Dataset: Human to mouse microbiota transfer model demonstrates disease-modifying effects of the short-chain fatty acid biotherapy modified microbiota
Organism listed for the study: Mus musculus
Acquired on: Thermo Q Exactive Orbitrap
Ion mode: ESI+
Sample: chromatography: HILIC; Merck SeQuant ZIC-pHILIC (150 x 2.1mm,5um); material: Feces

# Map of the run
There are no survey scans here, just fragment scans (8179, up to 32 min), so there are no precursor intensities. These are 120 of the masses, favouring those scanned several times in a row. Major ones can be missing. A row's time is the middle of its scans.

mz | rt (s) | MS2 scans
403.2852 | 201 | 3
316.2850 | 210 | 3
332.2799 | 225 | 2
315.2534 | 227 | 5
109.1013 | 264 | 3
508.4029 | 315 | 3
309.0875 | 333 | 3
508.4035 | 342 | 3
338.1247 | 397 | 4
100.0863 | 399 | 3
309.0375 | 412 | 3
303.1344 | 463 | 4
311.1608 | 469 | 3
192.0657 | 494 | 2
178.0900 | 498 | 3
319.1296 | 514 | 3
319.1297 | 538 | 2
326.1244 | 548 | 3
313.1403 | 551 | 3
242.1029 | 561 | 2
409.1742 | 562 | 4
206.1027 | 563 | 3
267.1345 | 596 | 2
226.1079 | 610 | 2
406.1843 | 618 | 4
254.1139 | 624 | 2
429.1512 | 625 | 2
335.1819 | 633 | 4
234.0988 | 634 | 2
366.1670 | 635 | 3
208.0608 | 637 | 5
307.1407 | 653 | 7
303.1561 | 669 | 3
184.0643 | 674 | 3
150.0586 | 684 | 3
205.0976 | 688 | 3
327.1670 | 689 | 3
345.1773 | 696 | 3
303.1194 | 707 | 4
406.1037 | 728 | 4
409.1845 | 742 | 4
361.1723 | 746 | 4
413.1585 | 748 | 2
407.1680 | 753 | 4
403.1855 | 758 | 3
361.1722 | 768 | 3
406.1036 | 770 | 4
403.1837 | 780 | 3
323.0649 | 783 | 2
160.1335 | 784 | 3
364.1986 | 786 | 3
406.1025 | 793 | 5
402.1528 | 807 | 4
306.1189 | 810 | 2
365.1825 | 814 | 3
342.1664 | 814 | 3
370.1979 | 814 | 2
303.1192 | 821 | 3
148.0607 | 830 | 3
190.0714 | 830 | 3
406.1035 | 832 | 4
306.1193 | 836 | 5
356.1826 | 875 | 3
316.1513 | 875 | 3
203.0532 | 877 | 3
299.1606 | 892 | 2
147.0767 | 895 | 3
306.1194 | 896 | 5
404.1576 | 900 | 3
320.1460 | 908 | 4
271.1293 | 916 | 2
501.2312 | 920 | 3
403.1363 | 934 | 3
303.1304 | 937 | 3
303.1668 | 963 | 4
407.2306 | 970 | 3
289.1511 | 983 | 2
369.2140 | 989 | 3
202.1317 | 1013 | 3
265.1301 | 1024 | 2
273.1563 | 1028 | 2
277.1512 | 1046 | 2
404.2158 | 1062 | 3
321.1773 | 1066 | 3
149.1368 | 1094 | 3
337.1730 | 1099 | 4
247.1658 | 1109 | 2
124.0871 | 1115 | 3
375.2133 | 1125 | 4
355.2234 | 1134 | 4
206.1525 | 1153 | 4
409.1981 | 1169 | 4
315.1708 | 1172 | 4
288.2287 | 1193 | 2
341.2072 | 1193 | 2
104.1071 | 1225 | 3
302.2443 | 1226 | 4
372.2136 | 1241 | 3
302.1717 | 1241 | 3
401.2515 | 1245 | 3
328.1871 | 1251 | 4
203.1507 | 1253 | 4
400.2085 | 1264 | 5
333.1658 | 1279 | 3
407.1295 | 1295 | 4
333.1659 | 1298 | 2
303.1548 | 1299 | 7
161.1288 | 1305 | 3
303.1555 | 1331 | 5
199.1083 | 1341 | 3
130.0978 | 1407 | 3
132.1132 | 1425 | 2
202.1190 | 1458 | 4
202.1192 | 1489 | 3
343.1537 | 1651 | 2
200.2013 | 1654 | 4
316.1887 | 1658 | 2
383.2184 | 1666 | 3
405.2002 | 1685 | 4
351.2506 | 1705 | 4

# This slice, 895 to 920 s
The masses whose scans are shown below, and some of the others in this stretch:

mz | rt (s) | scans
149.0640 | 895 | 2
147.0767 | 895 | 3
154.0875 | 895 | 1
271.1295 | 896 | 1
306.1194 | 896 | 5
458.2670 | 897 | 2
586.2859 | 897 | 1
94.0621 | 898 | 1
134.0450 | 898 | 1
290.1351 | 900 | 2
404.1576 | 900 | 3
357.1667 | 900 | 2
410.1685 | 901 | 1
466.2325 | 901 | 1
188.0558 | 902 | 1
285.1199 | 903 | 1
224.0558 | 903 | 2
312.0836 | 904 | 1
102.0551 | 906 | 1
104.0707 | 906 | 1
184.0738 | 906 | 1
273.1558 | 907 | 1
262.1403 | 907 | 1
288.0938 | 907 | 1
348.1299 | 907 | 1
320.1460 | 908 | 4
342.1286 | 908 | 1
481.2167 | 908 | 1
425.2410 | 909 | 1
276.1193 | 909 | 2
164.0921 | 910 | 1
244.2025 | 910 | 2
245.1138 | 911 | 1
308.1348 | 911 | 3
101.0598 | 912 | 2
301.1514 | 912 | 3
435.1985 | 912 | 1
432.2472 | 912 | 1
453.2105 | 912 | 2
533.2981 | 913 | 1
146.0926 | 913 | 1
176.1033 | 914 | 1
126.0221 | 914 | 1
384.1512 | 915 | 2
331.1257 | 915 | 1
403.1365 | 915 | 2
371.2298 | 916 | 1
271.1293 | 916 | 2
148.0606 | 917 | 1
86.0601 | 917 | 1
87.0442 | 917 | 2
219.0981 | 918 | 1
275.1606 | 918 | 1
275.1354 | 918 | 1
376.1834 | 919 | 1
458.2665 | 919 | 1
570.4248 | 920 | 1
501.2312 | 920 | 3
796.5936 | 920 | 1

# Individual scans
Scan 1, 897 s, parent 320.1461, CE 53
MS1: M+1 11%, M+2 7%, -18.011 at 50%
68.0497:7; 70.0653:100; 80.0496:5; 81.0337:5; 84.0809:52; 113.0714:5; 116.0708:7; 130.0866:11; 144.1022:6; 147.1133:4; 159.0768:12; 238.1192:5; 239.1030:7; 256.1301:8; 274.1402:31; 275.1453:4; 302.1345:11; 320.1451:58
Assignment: C12H22N3O7+; most likely C12H21N3O7 as [M+H]+. No structure assigned. Confidence 0.93. Class: Carboxylic acids and derivatives.
Peak assignments: m/z 68.0497 C4H6N+; m/z 70.0653 C4H8N+; m/z 80.0496 C5H6N+; m/z 81.0337 C5H5O+; m/z 84.0809 C5H10N+; m/z 113.0714 C5H9N2O+; m/z 116.0708 C5H10NO2+; m/z 130.0866 C6H12NO2+; m/z 144.1022 C7H14NO2+; m/z 147.1133 C6H15N2O2+; m/z 159.0768 C6H11N2O3+; m/z 238.1192 C11H16N3O3+; m/z 239.1030 C11H15N2O4+; m/z 256.1301 C11H18N3O4+; m/z 274.1402 C11H20N3O5+; m/z 302.1345 C12H20N3O6+; m/z 320.1451 C12H22N3O7+ (precursor)

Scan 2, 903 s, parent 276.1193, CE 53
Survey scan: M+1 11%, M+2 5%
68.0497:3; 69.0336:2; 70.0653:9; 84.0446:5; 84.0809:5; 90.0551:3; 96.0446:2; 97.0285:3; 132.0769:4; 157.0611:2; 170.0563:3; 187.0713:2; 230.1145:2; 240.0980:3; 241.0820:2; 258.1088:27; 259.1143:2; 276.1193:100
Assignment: Ion formula C10H18N3O6+; adduct and structure open. Confidence 0.97.
Peak assignments: m/z 68.0497 C4H6N+; m/z 69.0336 C4H5O+; m/z 70.0653 C4H8N+; m/z 84.0446 C4H6NO+; m/z 84.0809 C5H10N+; m/z 90.0551 C3H8NO2+; m/z 96.0446 C5H6NO+; m/z 97.0285 C5H5O2+; m/z 132.0769 C4H10N3O2+; m/z 157.0611 C6H9N2O3+; m/z 170.0563 C6H8N3O3+; m/z 187.0713 C7H11N2O4+; m/z 230.1145 C9H16N3O4+; m/z 240.0980 C10H14N3O4+; m/z 241.0820 C10H13N2O5+; m/z 258.1088 C10H16N3O5+; m/z 276.1193 C10H18N3O6+ (precursor)

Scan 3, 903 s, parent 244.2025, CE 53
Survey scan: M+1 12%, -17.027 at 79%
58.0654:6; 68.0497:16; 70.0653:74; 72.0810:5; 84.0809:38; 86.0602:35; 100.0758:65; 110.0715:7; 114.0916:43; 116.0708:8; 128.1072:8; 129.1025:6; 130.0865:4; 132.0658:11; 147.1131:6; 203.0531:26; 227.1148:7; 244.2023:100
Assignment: Ion formula C12H26N3O2+; adduct and structure open. Confidence 0.95.
Peak assignments: m/z 58.0654 C3H8N+; m/z 68.0497 C4H6N+; m/z 70.0653 C4H8N+; m/z 72.0810 C4H10N+; m/z 84.0809 C5H10N+; m/z 86.0602 C4H8NO+; m/z 100.0758 C5H10NO+; m/z 110.0715 C5H8N3+; m/z 114.0916 C6H12NO+; m/z 116.0708 C5H10NO2+; m/z 128.1072 C7H14NO+; m/z 129.1025 C6H13N2O+; m/z 130.0865 C6H12NO2+; m/z 147.1131 C6H15N2O2+; m/z 244.2023 C12H26N3O2+ (precursor)

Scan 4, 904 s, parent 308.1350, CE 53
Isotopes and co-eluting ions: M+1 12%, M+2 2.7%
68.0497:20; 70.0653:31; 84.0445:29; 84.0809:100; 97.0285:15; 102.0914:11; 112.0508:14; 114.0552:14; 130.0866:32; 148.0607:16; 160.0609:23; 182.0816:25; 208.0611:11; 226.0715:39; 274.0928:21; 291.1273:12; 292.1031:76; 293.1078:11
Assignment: C12H22NO8+; most likely C12H21NO8 as [M+H]+. No structure assigned. A better scan would help confirm this. Confidence 0.72.
Peak assignments: m/z 68.0497 C4H6N+; m/z 70.0653 C4H8N+; m/z 84.0445 C4H6NO+; m/z 84.0809 C5H10N+; m/z 97.0285 C5H5O2+; m/z 102.0914 C5H12NO+; m/z 114.0552 C5H8NO2+; m/z 130.0866 C6H12NO2+; m/z 148.0607 C5H10NO4+; m/z 160.0609 C6H10NO4+; m/z 182.0816 C9H12NO3+; m/z 208.0611 C10H10NO4+; m/z 226.0715 C10H12NO5+; m/z 274.0928 C11H16NO7+; m/z 292.1031 C11H18NO8+

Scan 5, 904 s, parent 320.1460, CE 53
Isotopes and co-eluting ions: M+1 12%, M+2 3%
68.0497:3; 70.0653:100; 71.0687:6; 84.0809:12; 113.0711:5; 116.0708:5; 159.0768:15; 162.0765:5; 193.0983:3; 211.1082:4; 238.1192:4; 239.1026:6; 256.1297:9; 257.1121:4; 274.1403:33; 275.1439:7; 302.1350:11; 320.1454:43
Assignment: C12H22N3O7+; most likely C12H21N3O7 as [M+H]+. No structure assigned. Confidence 0.95. Class: Carboxylic acids and derivatives.
Peak assignments: m/z 70.0653 C4H8N+; m/z 84.0809 C5H10N+; m/z 113.0711 C5H9N2O+; m/z 116.0708 C5H10NO2+; m/z 159.0768 C6H11N2O3+; m/z 162.0765 C6H12NO4+; m/z 238.1192 C11H16N3O3+; m/z 239.1026 C11H15N2O4+; m/z 256.1297 C11H18N3O4+; m/z 274.1403 C11H20N3O5+; m/z 302.1350 C12H20N3O6+; m/z 320.1454 C12H22N3O7+ (precursor)

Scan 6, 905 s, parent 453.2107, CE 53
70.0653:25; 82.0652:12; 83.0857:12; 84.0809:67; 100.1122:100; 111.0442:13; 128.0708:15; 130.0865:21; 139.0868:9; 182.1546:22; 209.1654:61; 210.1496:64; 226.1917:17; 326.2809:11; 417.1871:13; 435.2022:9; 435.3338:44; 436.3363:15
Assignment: Low-mass fragments fit 139.0868 C7H11N2O+, 130.0865 C6H12NO2+, 128.0708 C6H10NO2+, 111.0442 C6H7O2+, 100.1122 C6H14N+, 84.0809 C5H10N+, 83.0857 C6H11+, 82.0652 C5H8N+, 70.0653 C4H8N+. Possible markers: 84.0809 (lysine or pipecolate immonium), 70.0653 (proline immonium). The spectrum may be mixed.

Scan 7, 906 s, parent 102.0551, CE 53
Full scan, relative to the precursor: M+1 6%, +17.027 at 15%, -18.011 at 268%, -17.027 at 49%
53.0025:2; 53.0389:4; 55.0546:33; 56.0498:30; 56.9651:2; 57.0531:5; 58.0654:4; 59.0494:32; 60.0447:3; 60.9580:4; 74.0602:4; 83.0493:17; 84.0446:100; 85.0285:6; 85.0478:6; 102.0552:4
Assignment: Ion formula C4H8NO2+; adduct and structure open. May be an in-source fragment. Confidence 1.00.
Peak assignments: m/z 56.0498 C3H6N+; m/z 58.0654 C3H8N+; m/z 59.0494 C3H7O+; m/z 74.0602 C3H8NO+; m/z 84.0446 C4H6NO+; m/z 85.0285 C4H5O2+; m/z 102.0552 C4H8NO2+ (precursor)

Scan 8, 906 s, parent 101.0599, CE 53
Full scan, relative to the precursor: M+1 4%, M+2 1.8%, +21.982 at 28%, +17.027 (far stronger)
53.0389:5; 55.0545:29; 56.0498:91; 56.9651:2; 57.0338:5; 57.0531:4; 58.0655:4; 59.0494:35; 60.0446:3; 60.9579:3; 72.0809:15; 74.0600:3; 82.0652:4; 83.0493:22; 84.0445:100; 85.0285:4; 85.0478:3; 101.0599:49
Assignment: C5H9O2+; most likely C5H8O2 as [M+H]+. No structure assigned. Some main peaks are unassigned, so the spectrum may be mixed.

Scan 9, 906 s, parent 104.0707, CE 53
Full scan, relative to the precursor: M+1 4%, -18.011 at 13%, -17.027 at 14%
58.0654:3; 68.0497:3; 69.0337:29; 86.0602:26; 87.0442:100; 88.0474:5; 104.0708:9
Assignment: C4H10NO2+; most likely C4H9NO2 as [M+H]+. No structure assigned. Confidence 0.95.
Structure candidates for C4H9NO2 [M+H]+, most likely first: 37% gamma-Aminobutyric acid, NCCCC(=O)O; 63% not listed
Peak assignments: m/z 69.0337 C4H5O+; m/z 86.0602 C4H8NO+; m/z 87.0442 C4H7O2+; m/z 104.0708 C4H10NO2+ (precursor)

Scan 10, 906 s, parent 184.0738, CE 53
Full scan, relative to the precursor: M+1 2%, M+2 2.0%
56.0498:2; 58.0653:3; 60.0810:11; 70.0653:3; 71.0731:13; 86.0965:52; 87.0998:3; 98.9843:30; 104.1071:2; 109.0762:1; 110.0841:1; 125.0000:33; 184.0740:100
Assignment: Ion formula C5H15NO4P+; adduct and structure open. Confidence 1.00.
Peak assignments: m/z 58.0653 C3H8N+; m/z 60.0810 C3H10N+; m/z 70.0653 C4H8N+; m/z 86.0965 C5H12N+; m/z 98.9843 H4O4P+; m/z 125.0000 C2H6O4P+; m/z 184.0740 C5H15NO4P+ (precursor)

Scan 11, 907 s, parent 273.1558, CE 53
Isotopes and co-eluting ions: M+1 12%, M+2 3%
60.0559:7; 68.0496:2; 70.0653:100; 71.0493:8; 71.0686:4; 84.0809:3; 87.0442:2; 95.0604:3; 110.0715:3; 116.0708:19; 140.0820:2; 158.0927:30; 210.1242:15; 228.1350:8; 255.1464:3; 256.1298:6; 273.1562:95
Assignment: C11H21N4O4+; most likely C11H20N4O4 as [M+H]+. No structure assigned. Confidence 0.84.
Peak assignments: m/z 70.0653 C4H8N+; m/z 71.0493 C4H7O+; m/z 116.0708 C5H10NO2+; m/z 158.0927 C6H12N3O2+; m/z 210.1242 C10H16N3O2+; m/z 228.1350 C10H18N3O3+; m/z 256.1298 C11H18N3O4+; m/z 273.1562 C11H21N4O4+ (precursor)

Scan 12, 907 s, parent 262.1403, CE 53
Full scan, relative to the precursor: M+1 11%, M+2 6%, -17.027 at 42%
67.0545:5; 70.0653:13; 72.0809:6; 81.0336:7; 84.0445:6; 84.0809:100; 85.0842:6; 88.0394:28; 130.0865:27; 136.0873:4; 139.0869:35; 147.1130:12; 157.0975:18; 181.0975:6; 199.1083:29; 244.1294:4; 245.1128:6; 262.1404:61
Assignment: Formula C10H19N3O5, ion [M+H]+. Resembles Alpha-Aspartyl-lysine (NCCCCC(NC(=O)C(N)CC(=O)O)C(=O)O) but not peak for peak; possibly an isomer.
Peak assignments: m/z 84.0809 C5H10N+; m/z 88.0394 C3H6NO2+; m/z 130.0865 C6H12NO2+; m/z 139.0869 C7H11N2O+; m/z 147.1130 C6H15N2O2+; m/z 157.0975 C7H13N2O2+; m/z 244.1294 C10H18N3O4+; m/z 262.1404 C10H20N3O5+ (precursor)

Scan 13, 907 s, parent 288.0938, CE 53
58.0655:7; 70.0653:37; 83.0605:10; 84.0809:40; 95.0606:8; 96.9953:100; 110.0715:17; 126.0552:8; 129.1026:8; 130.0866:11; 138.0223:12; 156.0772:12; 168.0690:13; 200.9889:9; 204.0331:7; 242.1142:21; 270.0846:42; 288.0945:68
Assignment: Low-mass fragments fit 156.0772 C6H10N3O2+, 126.0552 C6H8NO2+, 110.0715 C5H8N3+, 95.0606 C5H7N2+, 84.0809 C5H10N+, 83.0605 C4H7N2+, 70.0653 C4H8N+, 58.0655 C3H8N+. Possible markers: 110.0715 (histidine immonium), 84.0809 (lysine or pipecolate immonium), 70.0653 (proline immonium). The spectrum may be mixed.

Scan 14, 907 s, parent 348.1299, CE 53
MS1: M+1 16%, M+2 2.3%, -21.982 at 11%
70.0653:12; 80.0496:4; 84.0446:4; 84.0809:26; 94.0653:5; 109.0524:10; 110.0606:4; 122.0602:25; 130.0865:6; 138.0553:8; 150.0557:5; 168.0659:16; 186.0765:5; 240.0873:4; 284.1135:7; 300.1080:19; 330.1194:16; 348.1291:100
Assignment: Tentative composition C14H22NO9+. Confidence 0.76.
Peak assignments: m/z 70.0653 C4H8N+; m/z 80.0496 C5H6N+; m/z 84.0446 C4H6NO+; m/z 84.0809 C5H10N+; m/z 94.0653 C6H8N+; m/z 109.0524 C6H7NO+•; m/z 110.0606 C6H8NO+; m/z 122.0602 C7H8NO+; m/z 130.0865 C6H12NO2+; m/z 138.0553 C7H8NO2+; m/z 150.0557 C8H8NO2+; m/z 168.0659 C8H10NO3+; m/z 186.0765 C8H12NO4+; m/z 240.0873 C11H14NO5+; m/z 284.1135 C13H18NO6+; m/z 300.1080 C13H18NO7+; m/z 330.1194 C14H20NO8+; m/z 348.1291 C14H22NO9+ (precursor)

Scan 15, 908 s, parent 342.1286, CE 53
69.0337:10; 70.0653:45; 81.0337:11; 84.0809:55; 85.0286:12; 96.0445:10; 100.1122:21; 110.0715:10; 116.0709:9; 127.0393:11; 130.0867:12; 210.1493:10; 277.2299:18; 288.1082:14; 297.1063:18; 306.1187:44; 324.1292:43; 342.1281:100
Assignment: Comes out with scan 1, and the two masses fit one molecule, C12H21N3O7, as [M+H]+ there and [M+Na]+ here. The ion is then C12H21N3NaO7+.
Peak assignments: m/z 69.0337 C4H5O+; m/z 70.0653 C4H8N+; m/z 81.0337 C5H5O+; m/z 84.0809 C5H10N+; m/z 85.0286 C4H5O2+; m/z 96.0445 C5H6NO+; m/z 100.1122 C6H14N+; m/z 110.0715 C5H8N3+; m/z 116.0709 C5H10NO2+; m/z 127.0393 C6H7O3+; m/z 130.0867 C6H12NO2+; m/z 288.1082 C12H18NO7+; m/z 297.1063 C11H18N2NaO6+; m/z 342.1281 C12H21N3NaO7+ (precursor)

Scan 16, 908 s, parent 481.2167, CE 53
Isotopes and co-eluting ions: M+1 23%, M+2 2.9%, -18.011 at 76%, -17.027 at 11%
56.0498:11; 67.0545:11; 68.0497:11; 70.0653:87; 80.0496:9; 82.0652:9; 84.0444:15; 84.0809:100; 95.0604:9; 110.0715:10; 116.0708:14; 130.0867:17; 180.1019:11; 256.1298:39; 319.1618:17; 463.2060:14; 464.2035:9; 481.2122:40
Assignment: Precursor loses H2O to 463.2060. Low-mass fragments fit 130.0867 C6H12NO2+, 116.0708 C5H10NO2+, 110.0715 C5H8N3+, 95.0604 C5H7N2+, 84.0809 C5H10N+, 84.0444 C4H6NO+, 82.0652 C5H8N+, 80.0496 C5H6N+, 70.0653 C4H8N+, 68.0497 C4H6N+, 67.0545 C5H7+, 56.0498 C3H6N+. Possible markers: 84.0809 (lysine or pipecolate immonium), 70.0653 (proline immonium). Candidate ion formulas, none certain: C19H29N8O7+, score 0.19.

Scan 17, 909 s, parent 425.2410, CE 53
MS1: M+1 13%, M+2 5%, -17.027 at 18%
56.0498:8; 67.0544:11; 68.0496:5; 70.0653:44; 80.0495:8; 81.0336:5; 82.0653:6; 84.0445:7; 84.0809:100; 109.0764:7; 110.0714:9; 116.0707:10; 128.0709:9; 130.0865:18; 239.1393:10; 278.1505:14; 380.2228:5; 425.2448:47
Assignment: Low-mass fragments fit 130.0865 C6H12NO2+, 128.0709 C6H10NO2+, 116.0707 C5H10NO2+, 110.0714 C5H8N3+, 109.0764 C6H9N2+, 84.0809 C5H10N+, 84.0445 C4H6NO+, 82.0653 C5H8N+, 81.0336 C5H5O+, 80.0495 C5H6N+, 70.0653 C4H8N+, 68.0496 C4H6N+, 67.0544 C5H7+, 56.0498 C3H6N+. Possible markers: 84.0809 (lysine or pipecolate immonium), 70.0653 (proline immonium). Candidate ion formulas, none certain: C20H33N4O6+, score 0.11.

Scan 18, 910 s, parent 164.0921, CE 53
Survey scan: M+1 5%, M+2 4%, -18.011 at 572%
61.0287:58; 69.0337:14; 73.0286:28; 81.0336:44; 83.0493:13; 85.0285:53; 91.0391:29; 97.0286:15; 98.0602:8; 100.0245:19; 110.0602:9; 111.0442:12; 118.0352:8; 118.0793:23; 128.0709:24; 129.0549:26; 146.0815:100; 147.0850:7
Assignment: C6H14NO4+; most likely C6H13NO4 as [M+H]+. No structure assigned. Confidence 0.72.
Structure candidates for C6H13NO4 [M+H]+, most likely first: 7% 2-(aminomethyl)-5-(hydroxymethyl)oxolane-3,4-diol, NCC1OC(CO)C(O)C1O; 4% 6-amino-2-(hydroxymethyl)oxane-3,4-diol, NC1CC(O)C(O)C(CO)O1; 3% 2-(aminomethyl)oxane-3,4,5-triol, NCC1OCC(O)C(O)C1O; 86% not listed
Peak assignments: m/z 61.0287 C2H5O2+; m/z 69.0337 C4H5O+; m/z 73.0286 C3H5O2+; m/z 81.0336 C5H5O+; m/z 83.0493 C5H7O+; m/z 85.0285 C4H5O2+; m/z 91.0391 C3H7O3+; m/z 97.0286 C5H5O2+; m/z 98.0602 C5H8NO+; m/z 110.0602 C6H8NO+; m/z 111.0442 C6H7O2+; m/z 128.0709 C6H10NO2+; m/z 129.0549 C6H9O3+; m/z 146.0815 C6H12NO3+

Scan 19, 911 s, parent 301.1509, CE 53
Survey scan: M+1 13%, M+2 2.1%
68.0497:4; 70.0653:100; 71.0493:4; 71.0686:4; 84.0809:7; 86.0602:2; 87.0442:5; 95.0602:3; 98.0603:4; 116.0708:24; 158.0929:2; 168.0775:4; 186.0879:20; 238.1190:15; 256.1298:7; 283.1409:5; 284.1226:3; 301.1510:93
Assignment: Ion formula C12H21N4O5+; adduct and structure open. Confidence 0.99. Class: Carboxylic acids and derivatives.
Peak assignments: m/z 70.0653 C4H8N+; m/z 84.0809 C5H10N+; m/z 87.0442 C4H7O2+; m/z 98.0603 C5H8NO+; m/z 116.0708 C5H10NO2+; m/z 168.0775 C7H10N3O2+; m/z 186.0879 C7H12N3O3+; m/z 238.1190 C11H16N3O3+; m/z 256.1298 C11H18N3O4+; m/z 283.1409 C12H19N4O4+; m/z 301.1510 C12H21N4O5+ (precursor)

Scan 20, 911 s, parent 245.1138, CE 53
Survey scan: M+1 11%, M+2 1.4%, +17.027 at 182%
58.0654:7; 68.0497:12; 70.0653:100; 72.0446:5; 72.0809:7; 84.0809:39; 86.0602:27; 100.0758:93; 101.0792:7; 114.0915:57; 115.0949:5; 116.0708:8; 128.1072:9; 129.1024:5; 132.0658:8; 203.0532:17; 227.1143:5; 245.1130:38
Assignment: Elutes with scan 12, and the two masses fit one molecule, C10H19N3O5, as [M+H]+ there and [M+H-NH3]+ here. So this ion is probably C10H17N2O5+.
Peak assignments: m/z 58.0654 C3H8N+; m/z 68.0497 C4H6N+; m/z 70.0653 C4H8N+; m/z 72.0446 C3H6NO+; m/z 72.0809 C4H10N+; m/z 84.0809 C5H10N+; m/z 86.0602 C4H8NO+; m/z 100.0758 C5H10NO+; m/z 114.0915 C6H12NO+; m/z 116.0708 C5H10NO2+; m/z 128.1072 C7H14NO+; m/z 129.1024 C6H13N2O+; m/z 132.0658 C5H10NO3+; m/z 245.1130 C10H17N2O5+ (precursor)

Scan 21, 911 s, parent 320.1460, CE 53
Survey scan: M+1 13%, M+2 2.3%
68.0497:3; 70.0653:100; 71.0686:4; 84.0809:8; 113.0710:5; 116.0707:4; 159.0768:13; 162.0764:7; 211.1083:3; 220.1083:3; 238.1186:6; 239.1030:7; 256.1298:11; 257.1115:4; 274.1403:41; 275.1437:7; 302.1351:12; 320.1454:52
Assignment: C12H22N3O7+; most likely C12H21N3O7 as [M+H]+. No structure assigned. Confidence 0.96. Class: Carboxylic acids and derivatives.
Peak assignments: m/z 70.0653 C4H8N+; m/z 84.0809 C5H10N+; m/z 113.0710 C5H9N2O+; m/z 159.0768 C6H11N2O3+; m/z 162.0764 C6H12NO4+; m/z 238.1186 C11H16N3O3+; m/z 239.1030 C11H15N2O4+; m/z 256.1298 C11H18N3O4+; m/z 274.1403 C11H20N3O5+; m/z 302.1351 C12H20N3O6+; m/z 320.1454 C12H22N3O7+ (precursor)

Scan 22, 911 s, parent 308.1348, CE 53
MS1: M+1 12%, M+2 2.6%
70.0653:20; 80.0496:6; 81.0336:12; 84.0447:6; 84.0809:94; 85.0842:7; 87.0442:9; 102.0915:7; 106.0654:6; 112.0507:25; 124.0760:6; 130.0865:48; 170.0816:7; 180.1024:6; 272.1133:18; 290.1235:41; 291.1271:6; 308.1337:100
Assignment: C12H22NO8+; most likely C12H21NO8 as [M+H]+. No structure assigned. Confidence 0.78.
Peak assignments: m/z 70.0653 C4H8N+; m/z 80.0496 C5H6N+; m/z 81.0336 C5H5O+; m/z 84.0447 C4H6NO+; m/z 84.0809 C5H10N+; m/z 87.0442 C4H7O2+; m/z 102.0915 C5H12NO+; m/z 106.0654 C7H8N+; m/z 124.0760 C7H10NO+; m/z 130.0865 C6H12NO2+; m/z 170.0816 C8H12NO3+; m/z 180.1024 C10H14NO2+; m/z 272.1133 C12H18NO6+; m/z 290.1235 C12H20NO7+; m/z 308.1337 C12H22NO8+ (precursor)

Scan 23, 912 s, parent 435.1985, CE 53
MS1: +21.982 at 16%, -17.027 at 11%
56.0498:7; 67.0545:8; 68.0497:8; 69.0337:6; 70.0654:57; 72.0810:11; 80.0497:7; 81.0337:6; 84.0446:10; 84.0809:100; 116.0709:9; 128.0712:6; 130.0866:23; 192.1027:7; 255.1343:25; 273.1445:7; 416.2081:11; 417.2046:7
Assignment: Precursor loses C6H12O6 to 255.1343. Candidate ion formulas, none certain: C18H31N2O10+, score 0.66. If C18H31N2O10+: fragments: 273.1445 C12H21N2O5+, 255.1343 C12H19N2O4+, 192.1027 C11H14NO2+, 130.0866 C6H12NO2+, 128.0712 C6H10NO2+, 116.0709 C5H10NO2+, 84.0809 C5H10N+, 84.0446 C4H6NO+, 81.0337 C5H5O+, 80.0497 C5H6N+, 72.0810 C4H10N+, 70.0654 C4H8N+, 69.0337 C4H5O+, 68.0497 C4H6N+, 67.0545 C5H7+, 56.0498 C3H6N+.

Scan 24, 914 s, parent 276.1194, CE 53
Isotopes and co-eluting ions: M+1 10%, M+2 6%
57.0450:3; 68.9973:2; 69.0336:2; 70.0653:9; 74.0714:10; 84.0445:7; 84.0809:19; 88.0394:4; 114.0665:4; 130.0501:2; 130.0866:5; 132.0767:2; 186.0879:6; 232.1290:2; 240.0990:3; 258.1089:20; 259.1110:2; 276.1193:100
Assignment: Ion formula C10H18N3O6+; adduct and structure open. Confidence 0.94.
Peak assignments: m/z 57.0450 C2H5N2+; m/z 68.9973 C3HO2+; m/z 69.0336 C4H5O+; m/z 70.0653 C4H8N+; m/z 84.0445 C4H6NO+; m/z 84.0809 C5H10N+; m/z 88.0394 C3H6NO2+; m/z 114.0665 C4H8N3O+; m/z 130.0501 C5H8NO3+; m/z 130.0866 C6H12NO2+; m/z 132.0767 C4H10N3O2+; m/z 186.0879 C7H12N3O3+; m/z 232.1290 C9H18N3O4+; m/z 240.0990 C10H14N3O4+; m/z 258.1089 C10H16N3O5+; m/z 276.1193 C10H18N3O6+ (precursor)

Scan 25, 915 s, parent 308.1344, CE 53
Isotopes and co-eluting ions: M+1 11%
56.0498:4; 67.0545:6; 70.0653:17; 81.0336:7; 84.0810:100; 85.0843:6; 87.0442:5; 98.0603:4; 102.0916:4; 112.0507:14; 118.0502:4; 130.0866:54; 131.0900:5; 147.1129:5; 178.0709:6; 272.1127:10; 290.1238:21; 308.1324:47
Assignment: C12H22NO8+; most likely C12H21NO8 as [M+H]+. No structure assigned. Confidence 0.78.
Peak assignments: m/z 56.0498 C3H6N+; m/z 67.0545 C5H7+; m/z 70.0653 C4H8N+; m/z 81.0336 C5H5O+; m/z 84.0810 C5H10N+; m/z 87.0442 C4H7O2+; m/z 98.0603 C5H8NO+; m/z 102.0916 C5H12NO+; m/z 130.0866 C6H12NO2+; m/z 178.0709 C6H12NO5+; m/z 272.1127 C12H18NO6+; m/z 290.1238 C12H20NO7+; m/z 308.1324 C12H22NO8+ (precursor)

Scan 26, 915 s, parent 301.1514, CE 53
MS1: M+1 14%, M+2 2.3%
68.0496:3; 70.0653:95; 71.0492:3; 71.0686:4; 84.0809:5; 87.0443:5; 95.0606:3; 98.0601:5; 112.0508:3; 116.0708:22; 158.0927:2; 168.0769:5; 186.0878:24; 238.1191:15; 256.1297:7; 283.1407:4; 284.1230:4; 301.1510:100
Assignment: Ion formula C12H21N4O5+; adduct and structure open. Confidence 0.99. Class: Carboxylic acids and derivatives.
Peak assignments: m/z 70.0653 C4H8N+; m/z 84.0809 C5H10N+; m/z 87.0443 C4H7O2+; m/z 98.0601 C5H8NO+; m/z 116.0708 C5H10NO2+; m/z 168.0769 C7H10N3O2+; m/z 186.0878 C7H12N3O3+; m/z 238.1191 C11H16N3O3+; m/z 256.1297 C11H18N3O4+; m/z 283.1407 C12H19N4O4+; m/z 301.1510 C12H21N4O5+ (precursor)

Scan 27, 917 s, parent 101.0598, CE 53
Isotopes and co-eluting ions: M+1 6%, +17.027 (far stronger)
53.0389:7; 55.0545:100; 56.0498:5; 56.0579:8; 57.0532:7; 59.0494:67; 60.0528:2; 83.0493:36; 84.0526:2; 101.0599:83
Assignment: Ion formula C5H9O2+; adduct and structure open. Confidence 1.00. Class: Lactones.
Peak assignments: m/z 53.0389 C4H5+; m/z 55.0545 C4H7+; m/z 59.0494 C3H7O+; m/z 83.0493 C5H7O+; m/z 101.0599 C5H9O2+ (precursor)

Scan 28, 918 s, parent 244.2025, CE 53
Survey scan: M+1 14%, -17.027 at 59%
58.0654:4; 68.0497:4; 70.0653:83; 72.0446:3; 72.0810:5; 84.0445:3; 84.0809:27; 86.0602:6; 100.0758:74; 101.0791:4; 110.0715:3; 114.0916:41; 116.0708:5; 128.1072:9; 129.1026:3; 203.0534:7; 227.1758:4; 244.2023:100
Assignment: Ion formula C12H26N3O2+; adduct and structure open. Confidence 0.95.
Peak assignments: m/z 58.0654 C3H8N+; m/z 68.0497 C4H6N+; m/z 70.0653 C4H8N+; m/z 72.0810 C4H10N+; m/z 84.0809 C5H10N+; m/z 86.0602 C4H8NO+; m/z 100.0758 C5H10NO+; m/z 114.0916 C6H12NO+; m/z 116.0708 C5H10NO2+; m/z 128.1072 C7H14NO+; m/z 227.1758 C12H23N2O2+; m/z 244.2023 C12H26N3O2+ (precursor)

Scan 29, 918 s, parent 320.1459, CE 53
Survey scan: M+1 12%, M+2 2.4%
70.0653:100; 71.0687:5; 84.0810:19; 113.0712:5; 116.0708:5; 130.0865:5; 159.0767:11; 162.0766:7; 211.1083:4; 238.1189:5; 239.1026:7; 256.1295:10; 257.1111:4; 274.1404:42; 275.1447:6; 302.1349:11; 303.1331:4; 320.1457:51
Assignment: C12H22N3O7+; most likely C12H21N3O7 as [M+H]+. No structure assigned. Confidence 0.95.
Peak assignments: m/z 70.0653 C4H8N+; m/z 84.0810 C5H10N+; m/z 113.0712 C5H9N2O+; m/z 116.0708 C5H10NO2+; m/z 130.0865 C6H12NO2+; m/z 159.0767 C6H11N2O3+; m/z 162.0766 C6H12NO4+; m/z 211.1083 C10H15N2O3+; m/z 238.1189 C11H16N3O3+; m/z 239.1026 C11H15N2O4+; m/z 256.1295 C11H18N3O4+; m/z 274.1404 C11H20N3O5+; m/z 302.1349 C12H20N3O6+; m/z 320.1457 C12H22N3O7+ (precursor)

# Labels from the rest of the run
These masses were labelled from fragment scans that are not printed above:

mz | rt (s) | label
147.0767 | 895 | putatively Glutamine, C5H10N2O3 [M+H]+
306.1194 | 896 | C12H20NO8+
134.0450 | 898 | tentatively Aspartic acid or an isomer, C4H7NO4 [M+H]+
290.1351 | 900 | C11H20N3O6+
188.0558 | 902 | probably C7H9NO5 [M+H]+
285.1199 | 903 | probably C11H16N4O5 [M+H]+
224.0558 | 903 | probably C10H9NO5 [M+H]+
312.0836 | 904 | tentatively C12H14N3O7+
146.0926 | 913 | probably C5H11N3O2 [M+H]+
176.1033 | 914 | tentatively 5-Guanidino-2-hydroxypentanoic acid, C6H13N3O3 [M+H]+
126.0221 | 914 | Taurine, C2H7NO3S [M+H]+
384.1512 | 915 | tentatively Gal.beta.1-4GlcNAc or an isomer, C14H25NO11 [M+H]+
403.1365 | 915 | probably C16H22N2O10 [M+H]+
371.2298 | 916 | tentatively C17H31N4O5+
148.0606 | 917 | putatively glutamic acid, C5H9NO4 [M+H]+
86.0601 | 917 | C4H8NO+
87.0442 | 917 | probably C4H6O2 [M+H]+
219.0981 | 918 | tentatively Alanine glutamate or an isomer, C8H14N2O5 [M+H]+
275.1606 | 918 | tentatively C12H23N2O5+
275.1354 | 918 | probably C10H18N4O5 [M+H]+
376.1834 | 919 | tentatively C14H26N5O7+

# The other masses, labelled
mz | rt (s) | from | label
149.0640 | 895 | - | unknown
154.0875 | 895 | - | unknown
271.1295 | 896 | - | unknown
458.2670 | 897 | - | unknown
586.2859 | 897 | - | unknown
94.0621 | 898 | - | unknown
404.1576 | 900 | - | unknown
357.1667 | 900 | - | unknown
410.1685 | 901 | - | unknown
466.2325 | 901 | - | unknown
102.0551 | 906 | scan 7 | C4H8NO2+
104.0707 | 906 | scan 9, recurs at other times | probably C4H9NO2 [M+H]+ (perhaps background, or a peak's tail)
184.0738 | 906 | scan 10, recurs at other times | C5H15NO4P+ (perhaps background, or a peak's tail)
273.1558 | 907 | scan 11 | probably C11H20N4O4 [M+H]+
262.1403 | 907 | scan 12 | tentatively Alpha-Aspartyl-lysine or an isomer, C10H19N3O5 [M+H]+
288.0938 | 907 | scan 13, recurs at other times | unknown (perhaps background, or a peak's tail)
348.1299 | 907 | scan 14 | tentatively C14H22NO9+
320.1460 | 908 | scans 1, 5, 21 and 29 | probably C12H21N3O7 [M+H]+
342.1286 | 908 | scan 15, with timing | probably [M+Na]+ of the molecule that gives 320.1460 (C12H21N3O7)
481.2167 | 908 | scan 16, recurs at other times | unknown (perhaps background, or a peak's tail)
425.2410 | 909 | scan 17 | unknown
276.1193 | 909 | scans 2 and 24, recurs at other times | C10H18N3O6+ (perhaps background, or a peak's tail)
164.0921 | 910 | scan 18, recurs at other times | probably C6H13NO4 [M+H]+ (perhaps background, or a peak's tail)
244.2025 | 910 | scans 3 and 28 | C12H26N3O2+
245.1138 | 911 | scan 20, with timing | probably [M+H-NH3]+ of the molecule that gives 262.1403 (tentatively Alpha-Aspartyl-lysine or an isomer)
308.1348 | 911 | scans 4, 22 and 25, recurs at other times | probably C12H21NO8 [M+H]+ (perhaps background, or a peak's tail)
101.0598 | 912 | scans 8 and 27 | probably C5H8O2 [M+H]+ (the spectrum may be mixed)
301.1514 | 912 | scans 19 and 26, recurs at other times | C12H21N4O5+ (perhaps background, or a peak's tail)
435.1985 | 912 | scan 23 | unknown
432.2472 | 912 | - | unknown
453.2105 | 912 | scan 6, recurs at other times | unknown (perhaps background, or a peak's tail)
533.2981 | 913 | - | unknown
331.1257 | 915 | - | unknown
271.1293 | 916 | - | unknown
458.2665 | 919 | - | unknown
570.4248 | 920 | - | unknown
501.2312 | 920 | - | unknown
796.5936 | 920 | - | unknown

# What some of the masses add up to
- At 907 s, 2 masses probably come from one molecule, tentatively Alpha-Aspartyl-lysine or an isomer (C10H19N3O5): 262.1403 [M+H]+ and 245.1138 [M+H-NH3]+.
- At 908 s, 2 masses probably come from one molecule, C12H21N3O7: 320.1460 [M+H]+ and 342.1286 [M+Na]+.